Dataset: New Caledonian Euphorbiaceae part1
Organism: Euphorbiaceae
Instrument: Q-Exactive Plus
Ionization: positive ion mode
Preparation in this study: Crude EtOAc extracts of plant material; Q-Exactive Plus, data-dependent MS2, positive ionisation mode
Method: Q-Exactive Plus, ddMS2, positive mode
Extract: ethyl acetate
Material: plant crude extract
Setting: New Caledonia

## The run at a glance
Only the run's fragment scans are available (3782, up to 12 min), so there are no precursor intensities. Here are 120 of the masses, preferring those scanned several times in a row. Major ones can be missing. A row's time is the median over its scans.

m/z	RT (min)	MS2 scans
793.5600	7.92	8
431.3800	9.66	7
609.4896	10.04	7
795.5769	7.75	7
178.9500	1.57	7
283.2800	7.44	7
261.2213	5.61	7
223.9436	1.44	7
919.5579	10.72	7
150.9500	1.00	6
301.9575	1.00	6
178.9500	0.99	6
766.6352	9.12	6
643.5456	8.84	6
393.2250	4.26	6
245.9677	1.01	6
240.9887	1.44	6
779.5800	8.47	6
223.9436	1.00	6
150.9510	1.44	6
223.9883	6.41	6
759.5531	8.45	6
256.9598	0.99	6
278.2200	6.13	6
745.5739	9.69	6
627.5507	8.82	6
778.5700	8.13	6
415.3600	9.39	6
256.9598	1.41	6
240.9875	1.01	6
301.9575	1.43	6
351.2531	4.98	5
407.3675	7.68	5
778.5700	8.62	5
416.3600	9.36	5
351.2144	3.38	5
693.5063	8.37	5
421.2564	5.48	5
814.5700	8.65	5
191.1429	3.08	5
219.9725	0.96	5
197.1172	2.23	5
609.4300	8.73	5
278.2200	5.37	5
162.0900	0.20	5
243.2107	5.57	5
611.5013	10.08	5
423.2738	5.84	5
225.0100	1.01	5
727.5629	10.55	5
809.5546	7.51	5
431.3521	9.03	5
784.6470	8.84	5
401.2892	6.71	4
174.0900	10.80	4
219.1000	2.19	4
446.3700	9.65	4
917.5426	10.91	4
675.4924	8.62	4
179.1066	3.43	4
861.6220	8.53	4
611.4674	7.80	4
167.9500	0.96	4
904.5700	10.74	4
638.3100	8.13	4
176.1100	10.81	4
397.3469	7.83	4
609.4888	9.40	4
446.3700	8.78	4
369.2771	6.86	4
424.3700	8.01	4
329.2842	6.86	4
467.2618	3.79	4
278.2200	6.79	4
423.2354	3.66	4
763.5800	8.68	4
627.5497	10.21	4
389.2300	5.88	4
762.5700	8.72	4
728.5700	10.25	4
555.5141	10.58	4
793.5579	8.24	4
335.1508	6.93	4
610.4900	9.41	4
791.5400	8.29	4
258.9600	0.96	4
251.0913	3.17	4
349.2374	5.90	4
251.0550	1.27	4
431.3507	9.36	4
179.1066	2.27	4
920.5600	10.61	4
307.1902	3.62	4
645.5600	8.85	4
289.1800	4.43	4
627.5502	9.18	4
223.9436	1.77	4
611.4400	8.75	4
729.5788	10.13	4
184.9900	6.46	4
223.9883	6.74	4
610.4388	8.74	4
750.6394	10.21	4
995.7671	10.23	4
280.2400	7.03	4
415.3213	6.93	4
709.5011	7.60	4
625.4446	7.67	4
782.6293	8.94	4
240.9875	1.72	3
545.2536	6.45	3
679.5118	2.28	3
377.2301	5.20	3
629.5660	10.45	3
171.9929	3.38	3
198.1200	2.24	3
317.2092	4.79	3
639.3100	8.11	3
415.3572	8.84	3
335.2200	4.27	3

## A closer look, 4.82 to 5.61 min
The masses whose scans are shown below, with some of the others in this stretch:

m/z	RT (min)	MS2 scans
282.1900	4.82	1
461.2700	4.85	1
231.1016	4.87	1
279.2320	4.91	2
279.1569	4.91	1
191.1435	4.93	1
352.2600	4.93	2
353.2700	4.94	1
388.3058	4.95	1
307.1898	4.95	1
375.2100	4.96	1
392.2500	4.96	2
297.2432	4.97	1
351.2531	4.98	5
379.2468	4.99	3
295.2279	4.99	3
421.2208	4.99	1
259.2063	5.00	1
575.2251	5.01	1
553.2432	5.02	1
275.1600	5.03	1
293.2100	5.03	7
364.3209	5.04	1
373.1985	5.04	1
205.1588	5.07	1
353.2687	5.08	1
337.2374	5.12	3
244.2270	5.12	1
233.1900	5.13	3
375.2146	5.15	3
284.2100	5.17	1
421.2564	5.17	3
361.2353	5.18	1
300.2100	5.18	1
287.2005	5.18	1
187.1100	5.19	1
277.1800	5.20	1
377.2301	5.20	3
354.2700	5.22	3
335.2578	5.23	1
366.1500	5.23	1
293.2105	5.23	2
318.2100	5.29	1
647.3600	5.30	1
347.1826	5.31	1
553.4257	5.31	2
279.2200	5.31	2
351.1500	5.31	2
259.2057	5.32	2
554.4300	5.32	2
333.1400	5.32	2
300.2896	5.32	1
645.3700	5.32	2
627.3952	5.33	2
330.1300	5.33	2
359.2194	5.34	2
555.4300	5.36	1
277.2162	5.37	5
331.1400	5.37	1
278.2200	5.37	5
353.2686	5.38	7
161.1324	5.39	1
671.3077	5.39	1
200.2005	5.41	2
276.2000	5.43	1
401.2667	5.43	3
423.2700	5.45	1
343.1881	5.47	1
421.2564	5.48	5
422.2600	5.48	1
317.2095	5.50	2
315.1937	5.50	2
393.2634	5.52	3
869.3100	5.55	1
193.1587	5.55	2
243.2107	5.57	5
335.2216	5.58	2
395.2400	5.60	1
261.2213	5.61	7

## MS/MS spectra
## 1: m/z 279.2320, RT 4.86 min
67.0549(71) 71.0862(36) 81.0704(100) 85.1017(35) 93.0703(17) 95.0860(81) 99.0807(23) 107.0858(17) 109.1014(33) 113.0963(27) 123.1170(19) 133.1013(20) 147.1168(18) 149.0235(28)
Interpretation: Lipid FA 18:2;O (C18H32O3, [M+H-H2O]+), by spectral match. Only the carbons, unsaturation and extra oxygens of the chain are known.
Assigned peaks:
m/z 67.0549 C5H7+
m/z 71.0862 C5H11+
m/z 81.0704 C6H9+
m/z 85.1017 C6H13+
m/z 93.0703 C7H9+
m/z 95.0860 C7H11+
m/z 99.0807 C6H11O+
m/z 107.0858 C8H11+
m/z 109.1014 C8H13+
m/z 113.0963 C7H13O+
m/z 123.1170 C9H15+

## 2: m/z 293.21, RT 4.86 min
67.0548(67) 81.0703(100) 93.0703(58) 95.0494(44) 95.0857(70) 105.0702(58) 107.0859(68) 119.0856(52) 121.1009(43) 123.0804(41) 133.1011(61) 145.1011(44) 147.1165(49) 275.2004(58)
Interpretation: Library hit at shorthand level: FA 18:3;O2 | C18H30O4 | [M+H-H2O]+. The places of the oxygens and of any double bond are not determined. (fatty acid).
Assigned peaks:
m/z 67.0548 C5H7+
m/z 81.0703 C6H9+
m/z 93.0703 C7H9+
m/z 95.0494 C6H7O+
m/z 95.0857 C7H11+
m/z 105.0702 C8H9+
m/z 107.0859 C8H11+
m/z 119.0856 C9H11+
m/z 123.0804 C8H11O+
m/z 275.2004 C18H27O2+ (loss of H2O)

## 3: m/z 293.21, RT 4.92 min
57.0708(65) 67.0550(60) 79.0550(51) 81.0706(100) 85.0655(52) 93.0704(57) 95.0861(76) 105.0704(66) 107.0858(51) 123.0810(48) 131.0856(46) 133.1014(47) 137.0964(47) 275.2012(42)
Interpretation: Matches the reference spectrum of FA 18:3;O2: C18H30O4, ion [M+H-H2O]+. Only the carbons, unsaturation and extra oxygens of the chain are known.
Assigned peaks:
m/z 67.0550 C5H7+
m/z 79.0550 C6H7+
m/z 81.0706 C6H9+
m/z 85.0655 C5H9O+
m/z 93.0704 C7H9+
m/z 95.0861 C7H11+
m/z 105.0704 C8H9+
m/z 107.0858 C8H11+
m/z 123.0810 C8H11O+
m/z 131.0856 C10H11+
m/z 137.0964 C9H13O+
m/z 275.2012 C18H27O2+ (loss of H2O)

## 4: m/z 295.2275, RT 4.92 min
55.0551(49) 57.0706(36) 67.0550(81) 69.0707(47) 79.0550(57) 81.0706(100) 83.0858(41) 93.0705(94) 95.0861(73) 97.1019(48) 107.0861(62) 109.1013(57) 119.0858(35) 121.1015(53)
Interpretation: Lipid FA 18:3;O (C18H30O3, [M+H]+), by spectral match.
Assigned peaks:
m/z 55.0551 C4H7+
m/z 57.0706 C4H9+
m/z 67.0550 C5H7+
m/z 69.0707 C5H9+
m/z 79.0550 C6H7+
m/z 81.0706 C6H9+
m/z 83.0858 C6H11+
m/z 93.0705 C7H9+
m/z 95.0861 C7H11+
m/z 97.1019 C7H13+
m/z 107.0861 C8H11+
m/z 109.1013 C8H13+
m/z 119.0858 C9H11+

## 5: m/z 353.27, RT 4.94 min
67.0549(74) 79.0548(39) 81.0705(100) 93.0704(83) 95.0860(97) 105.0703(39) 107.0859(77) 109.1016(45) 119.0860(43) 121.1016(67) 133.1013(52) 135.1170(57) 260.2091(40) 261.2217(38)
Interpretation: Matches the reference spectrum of MG 18:3: C21H36O4, ion [M+H]+.
Assigned peaks:
m/z 67.0549 C5H7+
m/z 79.0548 C6H7+
m/z 81.0705 C6H9+
m/z 93.0704 C7H9+
m/z 95.0860 C7H11+
m/z 105.0703 C8H9+
m/z 107.0859 C8H11+
m/z 109.1016 C8H13+
m/z 119.0860 C9H11+
m/z 261.2217 C18H29O+ (loss of C3H8O3)

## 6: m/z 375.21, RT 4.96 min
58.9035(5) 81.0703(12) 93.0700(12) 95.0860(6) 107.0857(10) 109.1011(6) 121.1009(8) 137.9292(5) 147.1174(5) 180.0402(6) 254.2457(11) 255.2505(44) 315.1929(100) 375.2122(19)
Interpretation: Fragments with one fitting formula: 109.1011 C8H13+, 107.0857 C8H11+, 95.0860 C7H11+, 93.0700 C7H9+, 81.0703 C6H9+. No formula scored well. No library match.

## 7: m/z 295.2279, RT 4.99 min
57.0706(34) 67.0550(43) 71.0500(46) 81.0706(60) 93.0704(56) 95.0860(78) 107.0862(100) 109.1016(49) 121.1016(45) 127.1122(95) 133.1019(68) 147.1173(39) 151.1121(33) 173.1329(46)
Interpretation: [M+H]+ of C18H30O3. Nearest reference: FA 18:3;O; the fit is partial. The places of the oxygens and of any double bond are not determined. Belongs to fatty acid.
Assigned peaks:
m/z 57.0706 C4H9+
m/z 67.0550 C5H7+
m/z 71.0500 C4H7O+
m/z 81.0706 C6H9+
m/z 93.0704 C7H9+
m/z 95.0860 C7H11+
m/z 107.0862 C8H11+
m/z 109.1016 C8H13+
m/z 151.1121 C10H15O+

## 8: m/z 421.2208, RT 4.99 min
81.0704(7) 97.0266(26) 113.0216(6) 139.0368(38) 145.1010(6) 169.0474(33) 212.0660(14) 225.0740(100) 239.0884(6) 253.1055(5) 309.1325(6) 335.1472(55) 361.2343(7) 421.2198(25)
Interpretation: Fragments with one fitting formula: 81.0704 C6H9+. No formula scored well. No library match.

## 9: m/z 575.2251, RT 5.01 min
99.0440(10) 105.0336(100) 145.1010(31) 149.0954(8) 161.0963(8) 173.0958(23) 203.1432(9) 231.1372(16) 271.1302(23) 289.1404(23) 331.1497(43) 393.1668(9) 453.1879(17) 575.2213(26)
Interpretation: Fragments with one fitting formula: 99.0440 C5H7O2+. No formula scored well. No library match.

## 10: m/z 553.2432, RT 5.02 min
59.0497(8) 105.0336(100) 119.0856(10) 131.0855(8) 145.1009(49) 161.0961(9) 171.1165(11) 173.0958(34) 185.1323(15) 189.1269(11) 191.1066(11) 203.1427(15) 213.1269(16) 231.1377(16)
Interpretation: Fragments with one fitting formula: 171.1165 C13H15+, 131.0855 C10H11+, 119.0856 C9H11+, 59.0497 C3H7O+. No formula scored well. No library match.

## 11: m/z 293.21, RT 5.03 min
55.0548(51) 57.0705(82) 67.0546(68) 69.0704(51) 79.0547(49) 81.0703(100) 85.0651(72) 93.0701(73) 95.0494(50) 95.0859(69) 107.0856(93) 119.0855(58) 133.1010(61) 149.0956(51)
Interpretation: C18H30O4, seen as [M+H-H2O]+: FA 18:3;O2. Only the carbons, unsaturation and extra oxygens of the chain are known.
Assigned peaks:
m/z 55.0548 C4H7+
m/z 57.0705 C4H9+
m/z 67.0546 C5H7+
m/z 69.0704 C5H9+
m/z 79.0547 C6H7+
m/z 81.0703 C6H9+
m/z 93.0701 C7H9+
m/z 95.0494 C6H7O+
m/z 95.0859 C7H11+
m/z 107.0856 C8H11+
m/z 119.0855 C9H11+
m/z 149.0956 C10H13O+

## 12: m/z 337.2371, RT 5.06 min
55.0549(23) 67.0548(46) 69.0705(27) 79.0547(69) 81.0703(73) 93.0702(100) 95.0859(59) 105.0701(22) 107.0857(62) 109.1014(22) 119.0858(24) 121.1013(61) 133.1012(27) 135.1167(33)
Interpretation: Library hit: Prostaglandin H1; C20H34O5; [M+H-H2O]+; CCCCCC(O)C=CC1C2CC(OO2)C1CCCCCCC(=O)O. (Lipids and lipid-like molecules / Fatty Acyls).
Assigned peaks:
m/z 55.0549 C4H7+
m/z 67.0548 C5H7+
m/z 69.0705 C5H9+
m/z 79.0547 C6H7+
m/z 81.0703 C6H9+
m/z 93.0702 C7H9+
m/z 95.0859 C7H11+
m/z 105.0701 C8H9+
m/z 107.0857 C8H11+
m/z 109.1014 C8H13+
m/z 119.0858 C9H11+

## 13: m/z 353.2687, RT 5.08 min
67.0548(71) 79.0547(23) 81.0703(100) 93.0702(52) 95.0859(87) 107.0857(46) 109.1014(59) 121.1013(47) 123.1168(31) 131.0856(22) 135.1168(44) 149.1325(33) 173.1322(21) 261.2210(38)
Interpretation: Lipid MG 18:3 (C21H36O4, [M+H]+), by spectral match. Compound class: monoacylglycerol.
Assigned peaks:
m/z 67.0548 C5H7+
m/z 79.0547 C6H7+
m/z 81.0703 C6H9+
m/z 93.0702 C7H9+
m/z 95.0859 C7H11+
m/z 107.0857 C8H11+
m/z 109.1014 C8H13+
m/z 123.1168 C9H15+
m/z 131.0856 C10H11+
m/z 149.1325 C11H17+
m/z 173.1322 C13H17+
m/z 261.2210 C18H29O+ (loss of C3H8O3)

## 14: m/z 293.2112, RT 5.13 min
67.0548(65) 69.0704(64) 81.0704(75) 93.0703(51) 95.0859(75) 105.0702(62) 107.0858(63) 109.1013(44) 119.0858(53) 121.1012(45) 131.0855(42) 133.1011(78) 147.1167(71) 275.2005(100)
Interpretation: C18H32O5, seen as [M+H-2H2O]+: FA 18:2;O3.
Assigned peaks:
m/z 67.0548 C5H7+
m/z 69.0704 C5H9+
m/z 81.0704 C6H9+
m/z 93.0703 C7H9+
m/z 95.0859 C7H11+
m/z 105.0702 C8H9+
m/z 107.0858 C8H11+
m/z 109.1013 C8H13+
m/z 119.0858 C9H11+
m/z 131.0855 C10H11+
m/z 275.2005 C18H27O2+ (loss of H2O)

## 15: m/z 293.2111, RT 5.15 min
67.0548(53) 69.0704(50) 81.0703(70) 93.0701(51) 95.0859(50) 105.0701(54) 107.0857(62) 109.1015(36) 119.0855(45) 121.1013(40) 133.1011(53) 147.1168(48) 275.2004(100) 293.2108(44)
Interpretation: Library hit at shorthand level: FA 18:2;O3 | C18H32O5 | [M+H-2H2O]+. (fatty acid).
Assigned peaks:
m/z 67.0548 C5H7+
m/z 69.0704 C5H9+
m/z 81.0703 C6H9+
m/z 93.0701 C7H9+
m/z 95.0859 C7H11+
m/z 105.0701 C8H9+
m/z 107.0857 C8H11+
m/z 109.1015 C8H13+
m/z 119.0855 C9H11+
m/z 275.2004 C18H27O2+ (loss of H2O)
m/z 293.2108 C18H29O3+ precursor

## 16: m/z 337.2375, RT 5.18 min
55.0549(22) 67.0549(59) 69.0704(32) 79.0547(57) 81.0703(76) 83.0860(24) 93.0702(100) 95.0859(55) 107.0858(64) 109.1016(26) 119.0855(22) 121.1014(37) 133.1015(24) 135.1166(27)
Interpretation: Level 2: Prostaglandin H1 | C20H34O5 | [M+H-H2O]+ | CCCCCC(O)C=CC1C2CC(OO2)C1CCCCCCC(=O)O. Belongs to Fatty Acyls.
Assigned peaks:
m/z 55.0549 C4H7+
m/z 67.0549 C5H7+
m/z 69.0704 C5H9+
m/z 79.0547 C6H7+
m/z 81.0703 C6H9+
m/z 83.0860 C6H11+
m/z 93.0702 C7H9+
m/z 95.0859 C7H11+
m/z 107.0858 C8H11+
m/z 109.1016 C8H13+
m/z 119.0855 C9H11+

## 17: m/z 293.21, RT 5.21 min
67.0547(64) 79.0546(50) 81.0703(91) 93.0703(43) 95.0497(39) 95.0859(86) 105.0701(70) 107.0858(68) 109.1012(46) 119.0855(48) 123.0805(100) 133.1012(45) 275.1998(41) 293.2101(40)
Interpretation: [M+H-2H2O]+ of FA 18:2;O3, C18H32O5; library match, given at the level the spectrum supports. (fatty acid).
Assigned peaks:
m/z 67.0547 C5H7+
m/z 79.0546 C6H7+
m/z 81.0703 C6H9+
m/z 93.0703 C7H9+
m/z 95.0497 C6H7O+
m/z 95.0859 C7H11+
m/z 105.0701 C8H9+
m/z 107.0858 C8H11+
m/z 109.1012 C8H13+
m/z 119.0855 C9H11+
m/z 123.0805 C8H11O+
m/z 293.2101 C18H29O3+ precursor

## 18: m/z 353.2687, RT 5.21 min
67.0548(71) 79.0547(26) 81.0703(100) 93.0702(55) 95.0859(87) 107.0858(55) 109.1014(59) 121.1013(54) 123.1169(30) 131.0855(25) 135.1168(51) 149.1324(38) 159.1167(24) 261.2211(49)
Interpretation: [M+H]+ of MG 18:3, C21H36O4; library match, given at the level the spectrum supports. (monoacylglycerol).
Assigned peaks:
m/z 67.0548 C5H7+
m/z 79.0547 C6H7+
m/z 81.0703 C6H9+
m/z 93.0702 C7H9+
m/z 95.0859 C7H11+
m/z 107.0858 C8H11+
m/z 109.1014 C8H13+
m/z 123.1169 C9H15+
m/z 131.0855 C10H11+
m/z 149.1324 C11H17+
m/z 159.1167 C12H15+
m/z 261.2211 C18H29O+ (loss of C3H8O3)

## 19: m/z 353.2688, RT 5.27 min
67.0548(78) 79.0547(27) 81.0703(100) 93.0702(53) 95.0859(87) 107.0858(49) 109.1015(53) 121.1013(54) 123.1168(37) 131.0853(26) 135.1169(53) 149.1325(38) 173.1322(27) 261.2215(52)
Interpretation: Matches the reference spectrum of MG 18:3: C21H36O4, ion [M+H]+.
Assigned peaks:
m/z 67.0548 C5H7+
m/z 79.0547 C6H7+
m/z 81.0703 C6H9+
m/z 93.0702 C7H9+
m/z 95.0859 C7H11+
m/z 107.0858 C8H11+
m/z 109.1015 C8H13+
m/z 123.1168 C9H15+
m/z 131.0853 C10H11+
m/z 149.1325 C11H17+
m/z 173.1322 C13H17+
m/z 261.2215 C18H29O+ (loss of C3H8O3)

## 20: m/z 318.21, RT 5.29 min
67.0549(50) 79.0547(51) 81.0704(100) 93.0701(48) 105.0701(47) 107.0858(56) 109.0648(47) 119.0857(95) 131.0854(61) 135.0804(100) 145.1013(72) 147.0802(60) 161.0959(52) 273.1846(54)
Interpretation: Fragments with one fitting formula: 109.0648 C7H9O+, 107.0858 C8H11+, 105.0701 C8H9+, 93.0701 C7H9+, 81.0704 C6H9+, 79.0547 C6H7+, 67.0549 C5H7+. No formula scored well. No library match.

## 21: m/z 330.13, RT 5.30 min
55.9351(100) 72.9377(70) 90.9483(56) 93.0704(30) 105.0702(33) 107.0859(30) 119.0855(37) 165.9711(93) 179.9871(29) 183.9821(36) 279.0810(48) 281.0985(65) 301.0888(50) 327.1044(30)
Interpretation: Likely iron adduct ion: FeC13H28N3OS+. Estimated probability 0.79.

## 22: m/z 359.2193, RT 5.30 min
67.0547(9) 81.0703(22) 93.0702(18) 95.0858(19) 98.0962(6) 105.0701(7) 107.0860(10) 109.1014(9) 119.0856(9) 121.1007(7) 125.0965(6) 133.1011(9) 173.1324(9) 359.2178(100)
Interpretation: Fragments with one fitting formula: 173.1324 C13H17+, 125.0965 C8H13O+, 119.0856 C9H11+, 109.1014 C8H13+, 107.0860 C8H11+, 105.0701 C8H9+, 98.0962 C6H12N+, 95.0858 C7H11+, 93.0702 C7H9+, 81.0703 C6H9+, 67.0547 C5H7+. No formula scored well. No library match.

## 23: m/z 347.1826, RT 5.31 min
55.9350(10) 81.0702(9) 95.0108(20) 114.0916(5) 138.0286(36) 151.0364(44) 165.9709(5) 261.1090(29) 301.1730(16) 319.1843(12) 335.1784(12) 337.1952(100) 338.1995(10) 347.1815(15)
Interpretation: Fragments with one fitting formula: 114.0916 C6H12NO+, 81.0702 C6H9+. No formula scored well. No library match.

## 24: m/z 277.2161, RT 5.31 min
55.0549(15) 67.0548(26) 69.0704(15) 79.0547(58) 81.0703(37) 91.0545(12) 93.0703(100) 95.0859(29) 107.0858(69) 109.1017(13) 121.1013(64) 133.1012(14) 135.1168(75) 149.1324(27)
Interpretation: [M+H-H2O]+ of FA 18:3;O, C18H30O3; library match, given at the level the spectrum supports.
Assigned peaks:
m/z 55.0549 C4H7+
m/z 67.0548 C5H7+
m/z 69.0704 C5H9+
m/z 79.0547 C6H7+
m/z 81.0703 C6H9+
m/z 91.0545 C7H7+
m/z 93.0703 C7H9+
m/z 95.0859 C7H11+
m/z 107.0858 C8H11+
m/z 109.1017 C8H13+
m/z 149.1324 C11H17+

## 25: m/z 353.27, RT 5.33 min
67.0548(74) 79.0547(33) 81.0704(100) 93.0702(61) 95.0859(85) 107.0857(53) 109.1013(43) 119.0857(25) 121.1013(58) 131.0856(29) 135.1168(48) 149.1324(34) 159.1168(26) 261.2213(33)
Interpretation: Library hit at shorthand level: MG 18:3 | C21H36O4 | [M+H]+. Compound class: monoacylglycerol.
Assigned peaks:
m/z 67.0548 C5H7+
m/z 79.0547 C6H7+
m/z 81.0704 C6H9+
m/z 93.0702 C7H9+
m/z 95.0859 C7H11+
m/z 107.0857 C8H11+
m/z 109.1013 C8H13+
m/z 119.0857 C9H11+
m/z 131.0856 C10H11+
m/z 149.1324 C11H17+
m/z 159.1168 C12H15+
m/z 261.2213 C18H29O+ (loss of C3H8O3)

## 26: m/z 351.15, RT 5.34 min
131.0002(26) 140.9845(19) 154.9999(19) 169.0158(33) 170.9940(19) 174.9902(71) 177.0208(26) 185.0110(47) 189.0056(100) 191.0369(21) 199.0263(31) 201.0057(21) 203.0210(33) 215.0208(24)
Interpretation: Likely nickel adduct ion: NiC15H33O3S+. Estimated probability 0.80.

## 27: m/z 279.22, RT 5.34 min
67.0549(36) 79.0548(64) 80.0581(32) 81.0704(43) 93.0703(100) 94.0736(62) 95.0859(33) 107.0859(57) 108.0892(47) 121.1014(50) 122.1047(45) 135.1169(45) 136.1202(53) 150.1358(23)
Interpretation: Fragments with one fitting formula: 79.0548 C6H7+, 67.0549 C5H7+. No formula scored well. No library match.

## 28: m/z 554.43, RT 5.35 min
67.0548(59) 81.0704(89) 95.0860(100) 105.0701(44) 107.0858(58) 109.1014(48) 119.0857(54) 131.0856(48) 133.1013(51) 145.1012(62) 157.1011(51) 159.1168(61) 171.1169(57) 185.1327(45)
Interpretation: Fragments with one fitting formula: 171.1169 C13H15+, 159.1168 C12H15+, 157.1011 C12H13+, 131.0856 C10H11+, 119.0857 C9H11+, 109.1014 C8H13+, 107.0858 C8H11+, 105.0701 C8H9+, 95.0860 C7H11+, 81.0704 C6H9+, 67.0548 C5H7+. No formula scored well. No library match.

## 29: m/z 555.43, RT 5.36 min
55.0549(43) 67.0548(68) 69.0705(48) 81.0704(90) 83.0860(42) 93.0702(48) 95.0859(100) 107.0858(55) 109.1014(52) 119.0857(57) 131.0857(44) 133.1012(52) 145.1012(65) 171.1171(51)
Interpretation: Fragments with one fitting formula: 171.1171 C13H15+, 131.0857 C10H11+, 119.0857 C9H11+, 109.1014 C8H13+, 107.0858 C8H11+, 95.0859 C7H11+, 93.0702 C7H9+, 83.0860 C6H11+, 81.0704 C6H9+, 69.0705 C5H9+, 67.0548 C5H7+, 55.0549 C4H7+. No formula scored well. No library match.

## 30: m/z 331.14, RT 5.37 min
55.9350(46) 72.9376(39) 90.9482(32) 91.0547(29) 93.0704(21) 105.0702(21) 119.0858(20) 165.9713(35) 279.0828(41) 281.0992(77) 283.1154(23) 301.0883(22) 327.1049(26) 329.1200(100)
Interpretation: Fragments with one fitting formula: 119.0858 C9H11+, 105.0702 C8H9+, 93.0704 C7H9+, 91.0547 C7H7+. Possible markers: 91.0547 (benzyl or tropylium). No formula scored well. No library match.

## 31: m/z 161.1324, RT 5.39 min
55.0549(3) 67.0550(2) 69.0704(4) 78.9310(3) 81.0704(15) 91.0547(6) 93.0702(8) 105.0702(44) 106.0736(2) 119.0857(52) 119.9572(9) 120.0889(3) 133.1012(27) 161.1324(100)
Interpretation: Fragments with one fitting formula: 119.0857 C9H11+, 105.0702 C8H9+, 93.0702 C7H9+, 91.0547 C7H7+, 81.0704 C6H9+, 69.0704 C5H9+, 55.0549 C4H7+. No formula scored well. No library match.

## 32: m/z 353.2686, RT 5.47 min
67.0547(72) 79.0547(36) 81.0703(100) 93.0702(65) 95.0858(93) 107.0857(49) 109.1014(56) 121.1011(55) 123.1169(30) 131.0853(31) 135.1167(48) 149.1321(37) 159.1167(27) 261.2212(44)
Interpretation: [M+H]+ of MG 18:3, C21H36O4; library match, given at the level the spectrum supports. (monoacylglycerol).
Assigned peaks:
m/z 67.0547 C5H7+
m/z 79.0547 C6H7+
m/z 81.0703 C6H9+
m/z 93.0702 C7H9+
m/z 95.0858 C7H11+
m/z 107.0857 C8H11+
m/z 109.1014 C8H13+
m/z 123.1169 C9H15+
m/z 131.0853 C10H11+
m/z 149.1321 C11H17+
m/z 159.1167 C12H15+
m/z 261.2212 C18H29O+ (loss of C3H8O3)

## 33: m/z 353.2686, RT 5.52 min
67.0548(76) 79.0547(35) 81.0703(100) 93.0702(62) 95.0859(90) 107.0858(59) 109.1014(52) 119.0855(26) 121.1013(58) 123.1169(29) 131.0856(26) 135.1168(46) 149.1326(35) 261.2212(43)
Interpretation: Lipid MG 18:3 (C21H36O4, [M+H]+), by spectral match. Double-bond position and branching are not determined.
Assigned peaks:
m/z 67.0548 C5H7+
m/z 79.0547 C6H7+
m/z 81.0703 C6H9+
m/z 93.0702 C7H9+
m/z 95.0859 C7H11+
m/z 107.0858 C8H11+
m/z 109.1014 C8H13+
m/z 119.0855 C9H11+
m/z 123.1169 C9H15+
m/z 131.0856 C10H11+
m/z 149.1326 C11H17+
m/z 261.2212 C18H29O+ (loss of C3H8O3)

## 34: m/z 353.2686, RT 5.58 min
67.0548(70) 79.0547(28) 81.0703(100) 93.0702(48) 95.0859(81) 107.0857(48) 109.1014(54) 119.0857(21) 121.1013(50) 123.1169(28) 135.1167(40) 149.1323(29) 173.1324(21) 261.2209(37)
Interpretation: MG 18:3, C21H36O4, [M+H]+ (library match).
Assigned peaks:
m/z 67.0548 C5H7+
m/z 79.0547 C6H7+
m/z 81.0703 C6H9+
m/z 93.0702 C7H9+
m/z 95.0859 C7H11+
m/z 107.0857 C8H11+
m/z 109.1014 C8H13+
m/z 119.0857 C9H11+
m/z 123.1169 C9H15+
m/z 149.1323 C11H17+
m/z 173.1324 C13H17+
m/z 261.2209 C18H29O+ (loss of C3H8O3)

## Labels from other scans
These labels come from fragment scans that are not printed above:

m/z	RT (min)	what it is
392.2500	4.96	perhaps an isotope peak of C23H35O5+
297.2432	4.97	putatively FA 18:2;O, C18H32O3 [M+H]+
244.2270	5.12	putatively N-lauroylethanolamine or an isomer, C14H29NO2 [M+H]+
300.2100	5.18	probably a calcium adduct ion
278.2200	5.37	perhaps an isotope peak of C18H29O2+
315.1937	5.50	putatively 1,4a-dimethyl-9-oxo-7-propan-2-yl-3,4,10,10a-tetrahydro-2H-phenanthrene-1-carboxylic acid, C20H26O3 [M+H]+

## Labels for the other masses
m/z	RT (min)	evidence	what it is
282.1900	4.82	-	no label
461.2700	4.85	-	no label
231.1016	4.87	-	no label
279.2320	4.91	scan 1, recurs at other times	putatively FA 18:2;O, C18H32O3 [M+H-H2O]+ (perhaps background, or a peak's tail)
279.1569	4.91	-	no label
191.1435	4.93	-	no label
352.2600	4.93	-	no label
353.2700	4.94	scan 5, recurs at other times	putatively MG 18:3, C21H36O4 [M+H]+ (perhaps background, or a peak's tail)
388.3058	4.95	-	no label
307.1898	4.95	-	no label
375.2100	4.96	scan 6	no label
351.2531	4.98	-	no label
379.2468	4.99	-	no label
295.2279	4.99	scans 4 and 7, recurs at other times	putatively FA 18:3;O, C18H30O3 [M+H]+ (perhaps background, or a peak's tail)
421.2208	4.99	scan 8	no label
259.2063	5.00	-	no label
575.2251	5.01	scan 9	no label
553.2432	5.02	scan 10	no label
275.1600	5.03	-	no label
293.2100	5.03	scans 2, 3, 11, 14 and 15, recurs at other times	putatively FA 18:3;O2, C18H30O4 [M+H-H2O]+ (perhaps background, or a peak's tail)
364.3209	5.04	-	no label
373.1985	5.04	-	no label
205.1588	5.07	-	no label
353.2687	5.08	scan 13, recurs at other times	putatively MG 18:3, C21H36O4 [M+H]+ (perhaps background, or a peak's tail)
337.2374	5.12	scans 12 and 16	putatively Prostaglandin H1, C20H34O5 [M+H-H2O]+
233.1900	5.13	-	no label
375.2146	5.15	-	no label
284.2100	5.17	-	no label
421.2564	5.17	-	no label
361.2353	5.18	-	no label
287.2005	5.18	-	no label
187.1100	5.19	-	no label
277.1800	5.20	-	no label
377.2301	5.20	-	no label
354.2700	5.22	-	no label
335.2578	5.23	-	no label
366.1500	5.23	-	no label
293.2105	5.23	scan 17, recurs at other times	putatively FA 18:2;O3, C18H32O5 [M+H-2H2O]+ (perhaps background, or a peak's tail)
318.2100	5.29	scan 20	no label
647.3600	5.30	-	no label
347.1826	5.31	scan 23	no label
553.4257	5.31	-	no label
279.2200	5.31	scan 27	no label
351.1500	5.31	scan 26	probably a nickel adduct ion
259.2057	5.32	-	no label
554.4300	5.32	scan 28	no label
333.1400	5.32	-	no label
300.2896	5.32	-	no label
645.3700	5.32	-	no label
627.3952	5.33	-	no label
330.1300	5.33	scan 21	probably an iron adduct ion
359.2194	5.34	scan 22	no label
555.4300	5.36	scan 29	no label
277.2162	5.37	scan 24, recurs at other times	putatively FA 18:3;O, C18H30O3 [M+H-H2O]+ (perhaps background, or a peak's tail)
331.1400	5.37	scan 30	no label
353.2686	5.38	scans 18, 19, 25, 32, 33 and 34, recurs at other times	putatively MG 18:3, C21H36O4 [M+H]+ (perhaps background, or a peak's tail)
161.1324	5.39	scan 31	no label
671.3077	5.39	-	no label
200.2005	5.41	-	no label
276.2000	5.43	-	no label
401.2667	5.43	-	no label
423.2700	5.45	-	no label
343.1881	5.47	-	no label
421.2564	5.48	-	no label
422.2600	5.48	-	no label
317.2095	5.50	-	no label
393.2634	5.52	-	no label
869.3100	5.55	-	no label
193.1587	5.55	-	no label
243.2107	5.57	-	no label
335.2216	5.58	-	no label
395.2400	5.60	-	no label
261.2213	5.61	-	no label